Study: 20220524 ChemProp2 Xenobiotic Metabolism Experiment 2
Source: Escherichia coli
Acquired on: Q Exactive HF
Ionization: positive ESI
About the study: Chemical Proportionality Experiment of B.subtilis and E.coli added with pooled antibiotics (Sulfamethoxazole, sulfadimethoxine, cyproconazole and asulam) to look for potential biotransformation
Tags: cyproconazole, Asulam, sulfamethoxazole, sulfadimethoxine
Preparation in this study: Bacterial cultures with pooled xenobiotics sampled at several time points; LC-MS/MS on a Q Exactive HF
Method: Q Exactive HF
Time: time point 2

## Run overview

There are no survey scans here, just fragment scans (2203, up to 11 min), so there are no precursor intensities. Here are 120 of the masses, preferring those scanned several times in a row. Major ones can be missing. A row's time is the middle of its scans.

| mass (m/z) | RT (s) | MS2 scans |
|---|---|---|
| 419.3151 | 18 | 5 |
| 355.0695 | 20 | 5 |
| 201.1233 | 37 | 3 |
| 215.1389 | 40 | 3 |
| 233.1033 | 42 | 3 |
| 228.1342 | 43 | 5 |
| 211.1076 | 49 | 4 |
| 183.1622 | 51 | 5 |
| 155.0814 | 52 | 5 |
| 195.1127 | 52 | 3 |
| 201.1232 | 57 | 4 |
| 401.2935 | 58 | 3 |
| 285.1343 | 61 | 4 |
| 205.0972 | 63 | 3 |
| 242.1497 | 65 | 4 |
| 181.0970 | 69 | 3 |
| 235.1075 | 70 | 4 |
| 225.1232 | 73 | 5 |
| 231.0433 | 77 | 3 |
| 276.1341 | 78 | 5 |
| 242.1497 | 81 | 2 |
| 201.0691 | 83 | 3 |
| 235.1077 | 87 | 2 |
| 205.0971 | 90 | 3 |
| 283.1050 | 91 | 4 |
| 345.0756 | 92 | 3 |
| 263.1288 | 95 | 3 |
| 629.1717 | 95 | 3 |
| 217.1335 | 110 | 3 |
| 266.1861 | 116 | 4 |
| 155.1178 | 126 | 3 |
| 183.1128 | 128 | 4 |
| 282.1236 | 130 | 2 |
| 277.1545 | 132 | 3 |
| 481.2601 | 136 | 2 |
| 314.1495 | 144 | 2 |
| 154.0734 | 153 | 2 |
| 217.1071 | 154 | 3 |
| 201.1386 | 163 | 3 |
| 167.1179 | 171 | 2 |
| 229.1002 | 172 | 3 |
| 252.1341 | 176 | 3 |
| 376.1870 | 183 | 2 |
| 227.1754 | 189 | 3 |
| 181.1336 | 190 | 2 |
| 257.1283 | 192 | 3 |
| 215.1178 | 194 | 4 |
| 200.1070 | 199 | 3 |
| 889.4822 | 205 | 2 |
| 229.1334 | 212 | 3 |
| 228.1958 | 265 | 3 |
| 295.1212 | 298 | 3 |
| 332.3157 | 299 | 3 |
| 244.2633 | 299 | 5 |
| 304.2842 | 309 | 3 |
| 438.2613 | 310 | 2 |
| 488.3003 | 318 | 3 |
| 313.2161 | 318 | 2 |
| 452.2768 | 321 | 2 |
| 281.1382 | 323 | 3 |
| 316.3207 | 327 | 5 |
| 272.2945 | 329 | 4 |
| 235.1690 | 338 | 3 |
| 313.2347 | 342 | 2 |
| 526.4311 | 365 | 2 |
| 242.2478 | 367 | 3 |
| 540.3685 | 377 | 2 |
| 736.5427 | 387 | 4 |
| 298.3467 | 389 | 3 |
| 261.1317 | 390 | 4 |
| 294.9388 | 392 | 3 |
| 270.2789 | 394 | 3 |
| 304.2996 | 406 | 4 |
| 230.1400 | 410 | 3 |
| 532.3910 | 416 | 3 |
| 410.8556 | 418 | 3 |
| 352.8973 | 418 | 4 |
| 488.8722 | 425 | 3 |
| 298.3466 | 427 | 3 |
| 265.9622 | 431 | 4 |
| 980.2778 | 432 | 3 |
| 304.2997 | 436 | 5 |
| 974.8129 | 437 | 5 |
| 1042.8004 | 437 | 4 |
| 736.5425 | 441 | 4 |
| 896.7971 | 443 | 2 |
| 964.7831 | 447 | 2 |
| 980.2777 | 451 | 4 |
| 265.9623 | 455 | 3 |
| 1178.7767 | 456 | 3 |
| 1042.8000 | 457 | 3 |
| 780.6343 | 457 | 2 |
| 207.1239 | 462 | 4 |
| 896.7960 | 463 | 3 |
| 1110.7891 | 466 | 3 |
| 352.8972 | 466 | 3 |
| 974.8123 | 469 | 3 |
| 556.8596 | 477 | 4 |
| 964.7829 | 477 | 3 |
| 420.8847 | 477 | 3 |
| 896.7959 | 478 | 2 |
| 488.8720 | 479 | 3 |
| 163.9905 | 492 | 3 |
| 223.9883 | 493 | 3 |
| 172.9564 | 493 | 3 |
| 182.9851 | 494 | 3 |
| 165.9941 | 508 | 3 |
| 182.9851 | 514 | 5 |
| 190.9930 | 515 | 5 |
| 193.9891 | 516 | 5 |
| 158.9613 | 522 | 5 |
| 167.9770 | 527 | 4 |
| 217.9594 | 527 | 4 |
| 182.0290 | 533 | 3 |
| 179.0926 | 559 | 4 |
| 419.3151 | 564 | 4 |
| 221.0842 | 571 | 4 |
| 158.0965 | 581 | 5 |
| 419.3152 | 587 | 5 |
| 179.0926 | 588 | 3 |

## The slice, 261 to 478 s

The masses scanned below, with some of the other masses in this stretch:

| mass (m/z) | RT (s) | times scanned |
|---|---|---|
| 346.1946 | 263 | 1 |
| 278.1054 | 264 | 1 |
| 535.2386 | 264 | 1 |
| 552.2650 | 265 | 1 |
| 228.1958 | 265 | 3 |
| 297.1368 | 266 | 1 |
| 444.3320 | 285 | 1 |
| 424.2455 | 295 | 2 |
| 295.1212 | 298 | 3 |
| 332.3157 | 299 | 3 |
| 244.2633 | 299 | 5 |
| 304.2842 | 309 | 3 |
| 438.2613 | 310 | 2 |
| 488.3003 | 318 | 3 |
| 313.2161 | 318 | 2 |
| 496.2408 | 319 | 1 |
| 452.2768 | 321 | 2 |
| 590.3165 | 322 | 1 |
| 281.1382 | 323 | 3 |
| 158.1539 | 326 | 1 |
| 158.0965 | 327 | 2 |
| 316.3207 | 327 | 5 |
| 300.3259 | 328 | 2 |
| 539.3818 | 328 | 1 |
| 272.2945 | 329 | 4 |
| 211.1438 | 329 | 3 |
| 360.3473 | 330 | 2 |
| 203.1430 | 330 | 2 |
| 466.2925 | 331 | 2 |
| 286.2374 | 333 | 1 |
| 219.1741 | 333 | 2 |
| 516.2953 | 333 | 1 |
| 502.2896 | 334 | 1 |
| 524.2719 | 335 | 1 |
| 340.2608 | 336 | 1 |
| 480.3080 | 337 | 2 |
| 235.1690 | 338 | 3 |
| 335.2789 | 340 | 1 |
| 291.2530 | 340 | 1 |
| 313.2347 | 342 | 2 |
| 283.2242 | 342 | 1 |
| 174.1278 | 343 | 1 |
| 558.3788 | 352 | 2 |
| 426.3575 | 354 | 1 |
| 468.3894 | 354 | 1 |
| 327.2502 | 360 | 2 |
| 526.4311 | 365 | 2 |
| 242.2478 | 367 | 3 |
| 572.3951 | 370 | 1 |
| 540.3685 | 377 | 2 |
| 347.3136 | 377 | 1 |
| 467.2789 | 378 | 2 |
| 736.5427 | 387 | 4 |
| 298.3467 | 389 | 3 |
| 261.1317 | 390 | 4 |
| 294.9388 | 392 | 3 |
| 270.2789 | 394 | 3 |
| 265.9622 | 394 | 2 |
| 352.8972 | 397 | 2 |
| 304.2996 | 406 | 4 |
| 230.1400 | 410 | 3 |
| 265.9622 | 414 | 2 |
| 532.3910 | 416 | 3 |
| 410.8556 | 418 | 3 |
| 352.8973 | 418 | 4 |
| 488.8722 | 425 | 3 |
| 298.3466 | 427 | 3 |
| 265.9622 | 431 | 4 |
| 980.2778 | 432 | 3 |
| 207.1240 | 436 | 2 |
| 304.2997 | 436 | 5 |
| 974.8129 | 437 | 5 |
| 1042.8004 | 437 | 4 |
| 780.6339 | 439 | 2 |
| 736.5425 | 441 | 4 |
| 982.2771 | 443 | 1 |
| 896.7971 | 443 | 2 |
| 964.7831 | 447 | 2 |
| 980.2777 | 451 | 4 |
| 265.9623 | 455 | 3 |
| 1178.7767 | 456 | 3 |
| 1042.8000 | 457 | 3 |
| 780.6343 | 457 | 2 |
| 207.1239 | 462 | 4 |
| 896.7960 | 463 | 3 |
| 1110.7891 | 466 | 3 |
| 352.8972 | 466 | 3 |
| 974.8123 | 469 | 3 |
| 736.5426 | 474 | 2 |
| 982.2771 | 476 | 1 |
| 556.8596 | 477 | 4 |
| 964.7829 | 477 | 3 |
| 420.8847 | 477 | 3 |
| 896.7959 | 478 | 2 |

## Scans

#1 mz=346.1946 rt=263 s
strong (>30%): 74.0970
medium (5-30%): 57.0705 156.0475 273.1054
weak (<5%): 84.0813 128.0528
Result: Formula candidates: C19H28N3OS+, score 0.88. The first would be C19H27N3OS as [M+H]+. If C19H28N3OS+: assigned product ions: 273.1054 C15H17N2OS+, 156.0475 C7H10NOS+, 128.0528 C6H10NS+, 74.0970 C4H12N+, 57.0705 C4H9+.

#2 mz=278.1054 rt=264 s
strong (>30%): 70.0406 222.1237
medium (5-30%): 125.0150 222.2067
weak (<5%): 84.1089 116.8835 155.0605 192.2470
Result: C14H17ClN3O+; most likely C14H16ClN3O as [M+H]+. No structure assigned. Likely class: Benzene and substituted derivatives.
Assigned peaks: 125.0150 = C7H6Cl+ (loss of C7H11N3O); 155.0605 = C10H7N2+ (loss of C4H10ClNO)

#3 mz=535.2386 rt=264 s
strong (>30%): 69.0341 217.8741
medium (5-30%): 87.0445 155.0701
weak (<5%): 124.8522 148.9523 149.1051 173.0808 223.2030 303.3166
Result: [M+H]+ of C24H38O13, probably CC(O)CC(=O)OC(C)CC(=O)OC(C)CC(=O)OC(C)CC(=O)OC(C)CC(=O)OC(C)CC(=O)O.
Assigned peaks: 69.0341 = C4H5O+; 87.0445 = C4H7O2+; 155.0701 = C8H11O3+
Ranked candidates for C24H38O13 [M+H]+: 0.72 CC(O)CC(=O)OC(C)CC(=O)OC(C)CC(=O)OC(C)CC(=O)OC(C)CC(=O)OC(C)CC(=O)O; 0.28 other

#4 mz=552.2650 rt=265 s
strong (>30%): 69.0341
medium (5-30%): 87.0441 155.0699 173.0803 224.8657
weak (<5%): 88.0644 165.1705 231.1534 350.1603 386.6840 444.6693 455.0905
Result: Elutes with scan 3, and together they fit one molecule, C24H38O13, as [M+H]+ there and [M+NH4]+ here. [M+NH4]+ of C24H38O13, probably CC(O)CC(=O)OC(C)CC(=O)OC(C)CC(=O)OC(C)CC(=O)OC(C)CC(=O)OC(C)CC(=O)O. Likely class: Carboxylic acids and derivatives.
Assigned peaks: 69.0341 = C4H5O+; 87.0441 = C4H7O2+; 155.0699 = C8H11O3+; 173.0803 = C8H13O4+
Ranked candidates for C24H38O13 [M+NH4]+: 0.77 CC(O)CC(=O)OC(C)CC(=O)OC(C)CC(=O)OC(C)CC(=O)OC(C)CC(=O)OC(C)CC(=O)O; 0.23 other

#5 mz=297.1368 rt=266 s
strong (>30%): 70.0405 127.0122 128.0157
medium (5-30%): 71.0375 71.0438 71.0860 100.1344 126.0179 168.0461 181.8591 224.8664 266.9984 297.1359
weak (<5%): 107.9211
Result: By mass alone: 71.0860 C5H11+, 70.0405 C2H4N3+.

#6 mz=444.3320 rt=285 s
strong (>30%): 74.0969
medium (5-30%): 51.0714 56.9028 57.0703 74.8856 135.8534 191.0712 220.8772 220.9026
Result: By mass alone: 74.0969 C4H12N+, 57.0703 C4H9+. Formula candidates: C24H46NO6+, score 0.42.

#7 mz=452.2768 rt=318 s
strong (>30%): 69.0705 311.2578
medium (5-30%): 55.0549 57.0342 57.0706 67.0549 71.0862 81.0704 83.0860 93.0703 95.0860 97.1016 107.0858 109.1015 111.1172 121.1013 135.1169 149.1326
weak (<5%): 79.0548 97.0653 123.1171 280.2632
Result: [M+H]+ of LPE 16:1, C21H42NO7P (rule-based lipid annotation). The chain is known only by its carbons and double bonds.
Assigned peaks: 55.0549 = C4H7+; 57.0342 = C3H5O+; 57.0706 = C4H9+; 67.0549 = C5H7+; 69.0705 = C5H9+; 71.0862 = C5H11+; 79.0548 = C6H7+; 81.0704 = C6H9+; 83.0860 = C6H11+; 93.0703 = C7H9+; 95.0860 = C7H11+; 97.0653 = C6H9O+; 97.1016 = C7H13+; 107.0858 = C8H11+; 109.1015 = C8H13+; 111.1172 = C8H15+; 121.1013 = C9H13+; 123.1171 = C9H15+; 135.1169 = C10H15+; 149.1326 = C11H17+; 280.2632 = C18H34NO+ (loss of C3H9O6P); 311.2578 = C19H35O3+ (loss of C2H8NO4P)

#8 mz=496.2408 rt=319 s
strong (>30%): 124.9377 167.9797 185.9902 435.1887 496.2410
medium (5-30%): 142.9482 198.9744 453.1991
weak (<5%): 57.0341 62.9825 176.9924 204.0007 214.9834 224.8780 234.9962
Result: Comes out with scan 7, and the two masses fit one molecule, C21H42NO7P, as [M+H]+ there and [M+2Na-H]+ here. From this scan alone: Formula candidates: C22H44NO5P2S+, score 0.09.

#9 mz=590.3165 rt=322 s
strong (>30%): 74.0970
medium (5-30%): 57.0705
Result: By mass alone: 74.0970 C4H12N+. Formula candidates: C28H48NO12+, score 0.43.

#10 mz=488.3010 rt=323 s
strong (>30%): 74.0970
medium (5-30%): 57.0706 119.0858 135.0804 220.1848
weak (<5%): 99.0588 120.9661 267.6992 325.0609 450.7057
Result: Ion formula probably C28H42NO6+. A better scan would help confirm this.
Assigned peaks: 57.0706 = C4H9+; 74.0970 = C4H12N+; 119.0858 = C9H11+; 135.0804 = C9H11O+

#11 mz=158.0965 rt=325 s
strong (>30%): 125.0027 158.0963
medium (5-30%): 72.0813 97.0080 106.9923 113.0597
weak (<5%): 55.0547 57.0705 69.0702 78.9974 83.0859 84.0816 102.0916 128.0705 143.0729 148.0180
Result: Ion formula probably C11H12N+. Possibly formed in the source.

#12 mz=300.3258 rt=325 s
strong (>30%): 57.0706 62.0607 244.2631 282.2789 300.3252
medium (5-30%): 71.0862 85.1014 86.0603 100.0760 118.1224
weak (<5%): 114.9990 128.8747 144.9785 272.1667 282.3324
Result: C19H42NO+; most likely C19H41NO as [M+H]+. No structure assigned.
Assigned peaks: 57.0706 = C4H9+; 62.0607 = C2H8NO+; 71.0862 = C5H11+; 85.1014 = C6H13+; 118.1224 = C6H16NO+ (loss of C13H26); 244.2631 = C15H34NO+ (loss of C4H8); 300.3252 = C19H42NO+ (precursor)

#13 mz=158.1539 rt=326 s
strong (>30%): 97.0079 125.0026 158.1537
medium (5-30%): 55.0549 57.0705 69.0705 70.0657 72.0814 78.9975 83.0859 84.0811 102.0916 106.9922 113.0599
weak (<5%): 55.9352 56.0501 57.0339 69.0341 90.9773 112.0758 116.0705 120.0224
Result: C9H20NO+; most likely C9H19NO as [M+H]+. No structure assigned.

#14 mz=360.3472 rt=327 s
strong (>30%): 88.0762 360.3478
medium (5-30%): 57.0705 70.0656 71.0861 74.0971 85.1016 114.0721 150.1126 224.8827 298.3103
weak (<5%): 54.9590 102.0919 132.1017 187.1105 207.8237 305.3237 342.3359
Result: Ion formula probably C21H46NO3+.
Assigned peaks: 57.0705 = C4H9+; 70.0656 = C4H8N+; 71.0861 = C5H11+; 74.0971 = C4H12N+; 85.1016 = C6H13+; 88.0762 = C4H10NO+; 102.0919 = C5H12NO+; 132.1017 = C6H14NO2+; 150.1126 = C6H16NO3+; 298.3103 = C19H40NO+ (loss of C2H6O2); 342.3359 = C21H44NO2+ (loss of H2O); 360.3478 = C21H46NO3+ (precursor)

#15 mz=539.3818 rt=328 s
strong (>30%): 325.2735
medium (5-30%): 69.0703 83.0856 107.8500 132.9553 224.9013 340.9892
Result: A weak lead: LPE 21:1, C26H52NO7P, [M+NH4]+.
Assigned peaks: 69.0703 = C5H9+; 83.0856 = C6H11+; 325.2735 = C20H37O3+

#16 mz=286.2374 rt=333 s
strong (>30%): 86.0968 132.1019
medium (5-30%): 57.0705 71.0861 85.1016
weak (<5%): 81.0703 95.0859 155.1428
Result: Tentatively 2-(decanoylamino)hexanoic acid, CCCCCCCCCC(=O)NC(CCCC)C(=O)O or a related isomer (C16H31NO3, [M+H]+). Likely class: Carboxylic acids and derivatives.
Assigned peaks: 57.0705 = C4H9+; 71.0861 = C5H11+; 85.1016 = C6H13+; 86.0968 = C5H12N+; 132.1019 = C6H14NO2+ (loss of C10H18O)

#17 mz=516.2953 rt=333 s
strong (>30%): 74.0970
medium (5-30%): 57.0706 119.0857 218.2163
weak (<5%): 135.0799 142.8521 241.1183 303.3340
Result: By mass alone: 119.0857 C9H11+, 74.0970 C4H12N+.

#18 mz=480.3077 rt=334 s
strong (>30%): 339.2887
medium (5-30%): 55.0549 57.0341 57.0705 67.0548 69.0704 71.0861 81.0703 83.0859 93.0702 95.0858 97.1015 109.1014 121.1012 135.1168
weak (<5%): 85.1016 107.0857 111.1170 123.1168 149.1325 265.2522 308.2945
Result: lysophosphatidylethanolamine; LPE 18:1; C23H46NO7P; [M+H]+. Double-bond position and branching are not determined.
Assigned peaks: 55.0549 = C4H7+; 57.0341 = C3H5O+; 57.0705 = C4H9+; 67.0548 = C5H7+; 69.0704 = C5H9+; 71.0861 = C5H11+; 81.0703 = C6H9+; 83.0859 = C6H11+; 85.1016 = C6H13+; 93.0702 = C7H9+; 95.0858 = C7H11+; 97.1015 = C7H13+; 107.0857 = C8H11+; 109.1014 = C8H13+; 111.1170 = C8H15+; 121.1012 = C9H13+; 135.1168 = C10H15+; 149.1325 = C11H17+; 308.2945 = C20H38NO+ (loss of C3H9O6P); 339.2887 = C21H39O3+ (loss of C2H8NO4P)

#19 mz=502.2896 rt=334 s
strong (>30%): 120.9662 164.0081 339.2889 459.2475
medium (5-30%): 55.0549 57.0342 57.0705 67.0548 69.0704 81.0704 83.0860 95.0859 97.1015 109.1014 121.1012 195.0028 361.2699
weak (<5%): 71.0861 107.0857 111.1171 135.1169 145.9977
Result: Comes out with scan 18, and the two masses fit one molecule, C23H46NO7P, as [M+H]+ there and [M+Na]+ here. That would make the ion C23H46NNaO7P+.
Assigned peaks: 55.0549 = C4H7+; 57.0342 = C3H5O+; 57.0705 = C4H9+; 67.0548 = C5H7+; 69.0704 = C5H9+; 71.0861 = C5H11+; 81.0704 = C6H9+; 83.0860 = C6H11+; 95.0859 = C7H11+; 97.1015 = C7H13+; 107.0857 = C8H11+; 109.1014 = C8H13+; 121.1012 = C9H13+; 135.1169 = C10H15+; 145.9977 = C2H6NNaO3P+; 164.0081 = C2H8NNaO4P+; 195.0028 = C3H9NaO6P+; 339.2889 = C21H39O3+ (loss of C2H7NNaO4P); 459.2475 = C21H41NaO7P+ (loss of C2H5N)

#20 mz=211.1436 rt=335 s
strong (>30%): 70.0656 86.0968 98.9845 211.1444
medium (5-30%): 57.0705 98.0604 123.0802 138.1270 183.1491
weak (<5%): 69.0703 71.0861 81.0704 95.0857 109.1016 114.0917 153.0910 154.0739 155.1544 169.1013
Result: Ion formula C11H19N2O2+; adduct and structure open. Likely class: Carboxylic acids and derivatives.
Assigned peaks: 57.0705 = C4H9+ (loss of C7H10N2O2); 70.0656 = C4H8N+ (loss of C7H11NO2); 86.0968 = C5H12N+ (loss of C6H7NO2); 95.0857 = C7H11+ (loss of C4H8N2O2); 98.0604 = C5H8NO+ (loss of C6H11NO); 114.0917 = C6H12NO+ (loss of C5H7NO); 123.0802 = C8H11O+ (loss of C3H8N2O); 138.1270 = C9H16N+ (loss of C2H3NO2); 153.0910 = C9H13O2+ (loss of C2H6N2); 155.1544 = C9H19N2+ (loss of C2O2); 183.1491 = C10H19N2O+ (loss of CO); 211.1444 = C11H19N2O2+ (precursor)

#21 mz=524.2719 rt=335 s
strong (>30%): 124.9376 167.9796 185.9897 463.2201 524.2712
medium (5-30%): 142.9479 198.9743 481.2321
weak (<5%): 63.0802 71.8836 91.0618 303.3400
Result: Comes out with scan 18, and together they fit one molecule, C23H46NO7P, as [M+H]+ there and [M+2Na-H]+ here. From this scan alone: Formula candidates: C24H48NO5P2S+, score 0.21.

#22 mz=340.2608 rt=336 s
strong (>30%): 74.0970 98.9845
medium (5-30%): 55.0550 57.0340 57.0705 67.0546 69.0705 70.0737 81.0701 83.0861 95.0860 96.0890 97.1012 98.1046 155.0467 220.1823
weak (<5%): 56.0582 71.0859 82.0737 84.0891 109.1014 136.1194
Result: By mass alone: 97.1012 C7H13+, 95.0860 C7H11+, 83.0861 C6H11+, 81.0701 C6H9+, 74.0970 C4H12N+, 67.0546 C5H7+, 57.0340 C3H5O+.

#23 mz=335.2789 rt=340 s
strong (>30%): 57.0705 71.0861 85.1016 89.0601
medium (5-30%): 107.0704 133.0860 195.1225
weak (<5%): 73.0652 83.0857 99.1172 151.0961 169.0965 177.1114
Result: Tentatively 2-[2-[2-(2-decoxyethoxy)ethoxy]ethoxy]ethanol, CCCCCCCCCCOCCOCCOCCOCCO or a related isomer (C18H38O5, [M+H]+). Likely class: Organooxygen compounds.
Assigned peaks: 57.0705 = C4H9+; 71.0861 = C5H11+; 73.0652 = C4H9O+; 85.1016 = C6H13+; 107.0704 = C4H11O3+; 195.1225 = C8H19O5+ (loss of C10H20)

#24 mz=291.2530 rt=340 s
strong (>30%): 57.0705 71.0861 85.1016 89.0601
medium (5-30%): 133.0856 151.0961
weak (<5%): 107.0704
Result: Tentatively 2-[2-(2-decoxyethoxy)ethoxy]ethanol, CCCCCCCCCCOCCOCCOCCO or a related isomer (C16H34O4, [M+H]+). Likely class: Organooxygen compounds.
Assigned peaks: 57.0705 = C4H9+; 71.0861 = C5H11+; 85.1016 = C6H13+; 107.0704 = C4H11O3+ (loss of C12H24O); 151.0961 = C6H15O4+ (loss of C10H20)

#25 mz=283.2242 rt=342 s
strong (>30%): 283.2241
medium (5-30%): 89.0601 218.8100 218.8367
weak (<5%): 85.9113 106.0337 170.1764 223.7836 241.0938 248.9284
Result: Ion formula probably C15H32NaO3+. A better scan would help confirm this.

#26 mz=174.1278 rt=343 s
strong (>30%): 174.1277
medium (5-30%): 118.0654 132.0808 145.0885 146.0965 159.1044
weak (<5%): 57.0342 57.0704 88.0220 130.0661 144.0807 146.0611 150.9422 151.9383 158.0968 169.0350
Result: [M+H]+ of C12H15N, probably 2,2,4-Trimethyl-1,2-dihydroquinoline, CC1=CC(C)(C)Nc2ccccc21. Likely class: Quinolines and derivatives.
Assigned peaks: 57.0704 = C4H9+ (loss of C8H7N); 118.0654 = C8H8N+ (loss of C4H8); 130.0661 = C9H8N+ (loss of C3H8); 132.0808 = C9H10N+ (loss of C3H6); 144.0807 = C10H10N+ (loss of C2H6); 145.0885 = C10H11N+•; 146.0965 = C10H12N+ (loss of C2H4); 158.0968 = C11H12N+ (loss of CH4); 159.1044 = C11H13N+•; 174.1277 = C12H16N+ (precursor)
Ranked candidates for C12H15N [M+H]+: 0.85 2,2,4-Trimethyl-1,2-dihydroquinoline, CC1=CC(C)(C)Nc2ccccc21; 0.15 other

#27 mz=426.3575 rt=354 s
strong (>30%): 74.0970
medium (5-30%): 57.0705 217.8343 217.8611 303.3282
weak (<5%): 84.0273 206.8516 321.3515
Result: Ion formula probably C25H48NO4+. A better scan would help confirm this.
Assigned peaks: 57.0705 = C4H9+; 74.0970 = C4H12N+

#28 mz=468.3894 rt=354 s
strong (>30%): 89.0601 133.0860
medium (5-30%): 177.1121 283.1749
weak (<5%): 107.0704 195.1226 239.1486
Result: C24H54NO7+; most likely C24H50O7 as [M+NH4]+. No structure assigned. Likely class: Organooxygen compounds.
Assigned peaks: 283.1749 = C12H27O7+ (loss of C12H27N)
Ranked candidates for C24H50O7 [M+NH4]+: 0.15 Hexaethylene glycol monododecyl ether, CCCCCCCCCCCCOCCOCCOCCOCCOCCOCCO; 0.05 CCCCCCCCCCC(C)OCCOCCOCCOCCOCCOCCO (in silico); 0.04 CCCCCCCC(CCCC)OCCOCCOCCOCCOCCOCCO; 0.76 other

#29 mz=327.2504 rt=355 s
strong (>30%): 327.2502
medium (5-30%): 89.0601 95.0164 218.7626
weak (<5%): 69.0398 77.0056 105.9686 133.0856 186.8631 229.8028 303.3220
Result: Ion formula C17H36NaO4+; adduct and structure open. Another ion of the same compound would help confirm this.

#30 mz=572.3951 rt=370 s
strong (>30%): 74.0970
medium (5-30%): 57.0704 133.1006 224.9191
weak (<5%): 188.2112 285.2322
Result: By mass alone: 74.0970 C4H12N+, 57.0704 C4H9+.

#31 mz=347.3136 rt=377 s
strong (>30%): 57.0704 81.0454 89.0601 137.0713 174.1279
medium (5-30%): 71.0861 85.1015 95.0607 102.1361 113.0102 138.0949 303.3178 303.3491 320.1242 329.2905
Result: By mass alone: 137.0713 C7H9N2O+, 95.0607 C5H7N2+, 89.0601 C4H9O2+, 85.1015 C6H13+, 71.0861 C5H11+, 57.0704 C4H9+.

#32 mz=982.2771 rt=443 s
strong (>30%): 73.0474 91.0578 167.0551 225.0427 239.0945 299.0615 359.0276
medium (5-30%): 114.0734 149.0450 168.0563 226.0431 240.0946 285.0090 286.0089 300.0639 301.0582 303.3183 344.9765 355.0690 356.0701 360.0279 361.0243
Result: Likely siloxane background ion.

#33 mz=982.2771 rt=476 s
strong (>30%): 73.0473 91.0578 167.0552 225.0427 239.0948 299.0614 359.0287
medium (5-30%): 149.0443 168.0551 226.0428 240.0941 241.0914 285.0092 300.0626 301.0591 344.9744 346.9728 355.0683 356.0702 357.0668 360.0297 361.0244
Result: Likely siloxane background ion.

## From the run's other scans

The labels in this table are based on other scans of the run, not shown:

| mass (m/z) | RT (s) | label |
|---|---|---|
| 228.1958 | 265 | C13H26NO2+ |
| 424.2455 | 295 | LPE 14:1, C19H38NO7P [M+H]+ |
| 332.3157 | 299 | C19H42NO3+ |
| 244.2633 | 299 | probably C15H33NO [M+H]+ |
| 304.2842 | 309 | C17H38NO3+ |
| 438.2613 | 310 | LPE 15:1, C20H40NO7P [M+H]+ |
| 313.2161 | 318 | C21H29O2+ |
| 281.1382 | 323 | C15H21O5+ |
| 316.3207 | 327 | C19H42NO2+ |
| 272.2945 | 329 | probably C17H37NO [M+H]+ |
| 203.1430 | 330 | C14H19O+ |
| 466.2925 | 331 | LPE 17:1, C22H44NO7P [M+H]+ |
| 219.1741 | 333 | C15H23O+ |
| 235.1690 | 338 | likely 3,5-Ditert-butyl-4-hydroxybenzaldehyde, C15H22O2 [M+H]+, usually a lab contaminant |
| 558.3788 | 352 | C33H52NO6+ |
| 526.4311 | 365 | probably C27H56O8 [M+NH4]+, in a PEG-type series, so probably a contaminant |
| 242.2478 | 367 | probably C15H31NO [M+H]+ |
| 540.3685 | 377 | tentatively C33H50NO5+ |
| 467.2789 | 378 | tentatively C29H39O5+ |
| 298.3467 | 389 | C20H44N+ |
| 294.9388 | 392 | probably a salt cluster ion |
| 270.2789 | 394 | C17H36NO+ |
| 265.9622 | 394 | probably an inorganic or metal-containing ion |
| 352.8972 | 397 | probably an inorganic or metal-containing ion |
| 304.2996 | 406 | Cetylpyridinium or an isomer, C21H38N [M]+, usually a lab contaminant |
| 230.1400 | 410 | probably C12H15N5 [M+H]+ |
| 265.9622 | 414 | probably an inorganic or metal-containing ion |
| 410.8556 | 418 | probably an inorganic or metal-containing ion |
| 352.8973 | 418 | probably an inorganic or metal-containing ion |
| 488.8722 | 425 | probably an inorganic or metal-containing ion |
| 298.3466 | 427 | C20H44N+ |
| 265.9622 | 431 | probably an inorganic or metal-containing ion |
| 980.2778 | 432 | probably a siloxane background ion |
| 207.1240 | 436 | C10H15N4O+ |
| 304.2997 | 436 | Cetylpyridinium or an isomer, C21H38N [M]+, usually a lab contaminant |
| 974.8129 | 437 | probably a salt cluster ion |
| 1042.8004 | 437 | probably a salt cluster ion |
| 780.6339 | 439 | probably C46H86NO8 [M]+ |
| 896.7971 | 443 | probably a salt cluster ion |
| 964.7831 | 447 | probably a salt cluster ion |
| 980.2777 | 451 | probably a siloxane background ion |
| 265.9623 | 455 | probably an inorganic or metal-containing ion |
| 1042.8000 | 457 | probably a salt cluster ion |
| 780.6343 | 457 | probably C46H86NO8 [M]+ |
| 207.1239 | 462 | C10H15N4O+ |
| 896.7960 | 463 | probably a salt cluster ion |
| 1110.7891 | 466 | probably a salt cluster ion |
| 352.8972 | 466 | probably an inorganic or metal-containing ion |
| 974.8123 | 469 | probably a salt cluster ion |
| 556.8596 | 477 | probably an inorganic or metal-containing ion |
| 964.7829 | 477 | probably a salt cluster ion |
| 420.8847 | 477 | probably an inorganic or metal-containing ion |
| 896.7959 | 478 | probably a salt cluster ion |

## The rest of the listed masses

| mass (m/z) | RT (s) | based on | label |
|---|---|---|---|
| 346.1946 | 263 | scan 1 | unknown |
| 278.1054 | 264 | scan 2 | probably C14H16ClN3O [M+H]+ |
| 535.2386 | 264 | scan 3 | likely CC(O)CC(=O)OC(C)CC(=O)OC(C)CC(=O)OC(C)CC(=O)OC(C)CC(=O)OC(C)CC(=O)O, C24H38O13 [M+H]+, usually a lab contaminant |
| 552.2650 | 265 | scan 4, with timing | probably [M+NH4]+ of the molecule that gives 535.2386 (C24H38O13), usually a lab contaminant |
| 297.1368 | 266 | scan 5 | unknown |
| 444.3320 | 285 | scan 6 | unknown |
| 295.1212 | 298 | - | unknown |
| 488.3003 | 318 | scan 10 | tentatively C28H42NO6+ |
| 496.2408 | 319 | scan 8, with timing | probably [M+2Na-H]+ of the molecule that gives 452.2768 (LPE 16:1) |
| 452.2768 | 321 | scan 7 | LPE 16:1, C21H42NO7P [M+H]+ |
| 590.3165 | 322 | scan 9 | unknown |
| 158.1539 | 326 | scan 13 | probably C9H19NO [M+H]+ |
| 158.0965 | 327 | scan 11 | tentatively C11H12N+ |
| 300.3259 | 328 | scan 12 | probably C19H41NO [M+H]+ |
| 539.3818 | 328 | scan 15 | tentatively LPE 21:1, C26H52NO7P [M+NH4]+ |
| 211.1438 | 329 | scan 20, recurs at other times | C11H19N2O2+ (perhaps background, or a peak's tail) |
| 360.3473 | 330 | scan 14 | tentatively C21H46NO3+ |
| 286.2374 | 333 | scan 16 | tentatively 2-(decanoylamino)hexanoic acid or an isomer, C16H31NO3 [M+H]+ |
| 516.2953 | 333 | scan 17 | unknown |
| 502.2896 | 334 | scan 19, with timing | probably [M+Na]+ of the molecule that gives 480.3080 (LPE 18:1) |
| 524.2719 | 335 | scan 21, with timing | probably [M+2Na-H]+ of the molecule that gives 480.3080 (LPE 18:1) |
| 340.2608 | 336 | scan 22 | unknown |
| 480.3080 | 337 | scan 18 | LPE 18:1, C23H46NO7P [M+H]+ |
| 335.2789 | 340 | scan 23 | tentatively 2-[2-[2-(2-decoxyethoxy)ethoxy]ethoxy]ethanol or an isomer, C18H38O5 [M+H]+, usually a lab contaminant |
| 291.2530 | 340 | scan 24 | tentatively 2-[2-(2-decoxyethoxy)ethoxy]ethanol or an isomer, C16H34O4 [M+H]+, usually a lab contaminant |
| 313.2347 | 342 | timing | probably [M+Na]+ of the molecule that gives 291.2530 (tentatively 2-[2-(2-decoxyethoxy)ethoxy]ethanol or an isomer), usually a lab contaminant |
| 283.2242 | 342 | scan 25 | tentatively C15H32NaO3+ |
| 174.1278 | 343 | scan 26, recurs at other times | likely 2,2,4-Trimethyl-1,2-dihydroquinoline, C12H15N [M+H]+, usually a lab contaminant (perhaps background, or a peak's tail) |
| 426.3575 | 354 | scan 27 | tentatively C25H48NO4+ |
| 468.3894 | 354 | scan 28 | probably C24H50O7 [M+NH4]+, in a PEG-type series, so probably a contaminant |
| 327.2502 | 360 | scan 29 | probably C17H36NaO4+ |
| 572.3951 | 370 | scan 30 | unknown |
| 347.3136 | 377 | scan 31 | unknown |
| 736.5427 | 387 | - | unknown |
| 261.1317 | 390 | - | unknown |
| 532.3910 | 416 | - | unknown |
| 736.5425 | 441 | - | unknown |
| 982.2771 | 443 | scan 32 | probably a siloxane background ion |
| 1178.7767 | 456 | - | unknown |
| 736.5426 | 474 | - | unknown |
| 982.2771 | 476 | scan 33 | probably a siloxane background ion |

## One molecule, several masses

- At 264 s, 2 masses probably come from one molecule, likely CC(O)CC(=O)OC(C)CC(=O)OC(C)CC(=O)OC(C)CC(=O)OC(C)CC(=O)OC(C)CC(=O)O (C24H38O13), usually a lab contaminant: 535.2386 [M+H]+ and 552.2650 [M+NH4]+.
- At 321 s, 2 masses probably come from one molecule, LPE 16:1 (C21H42NO7P): 452.2768 [M+H]+ and 496.2408 [M+2Na-H]+.
- At 337 s, 3 masses probably come from one molecule, LPE 18:1 (C23H46NO7P): 480.3080 [M+H]+, 502.2896 [M+Na]+ and 524.2719 [M+2Na-H]+.
- At 340 s, 2 masses probably come from one molecule, tentatively 2-[2-(2-decoxyethoxy)ethoxy]ethanol or an isomer (C16H34O4), usually a lab contaminant: 291.2530 [M+H]+ and 313.2347 [M+Na]+.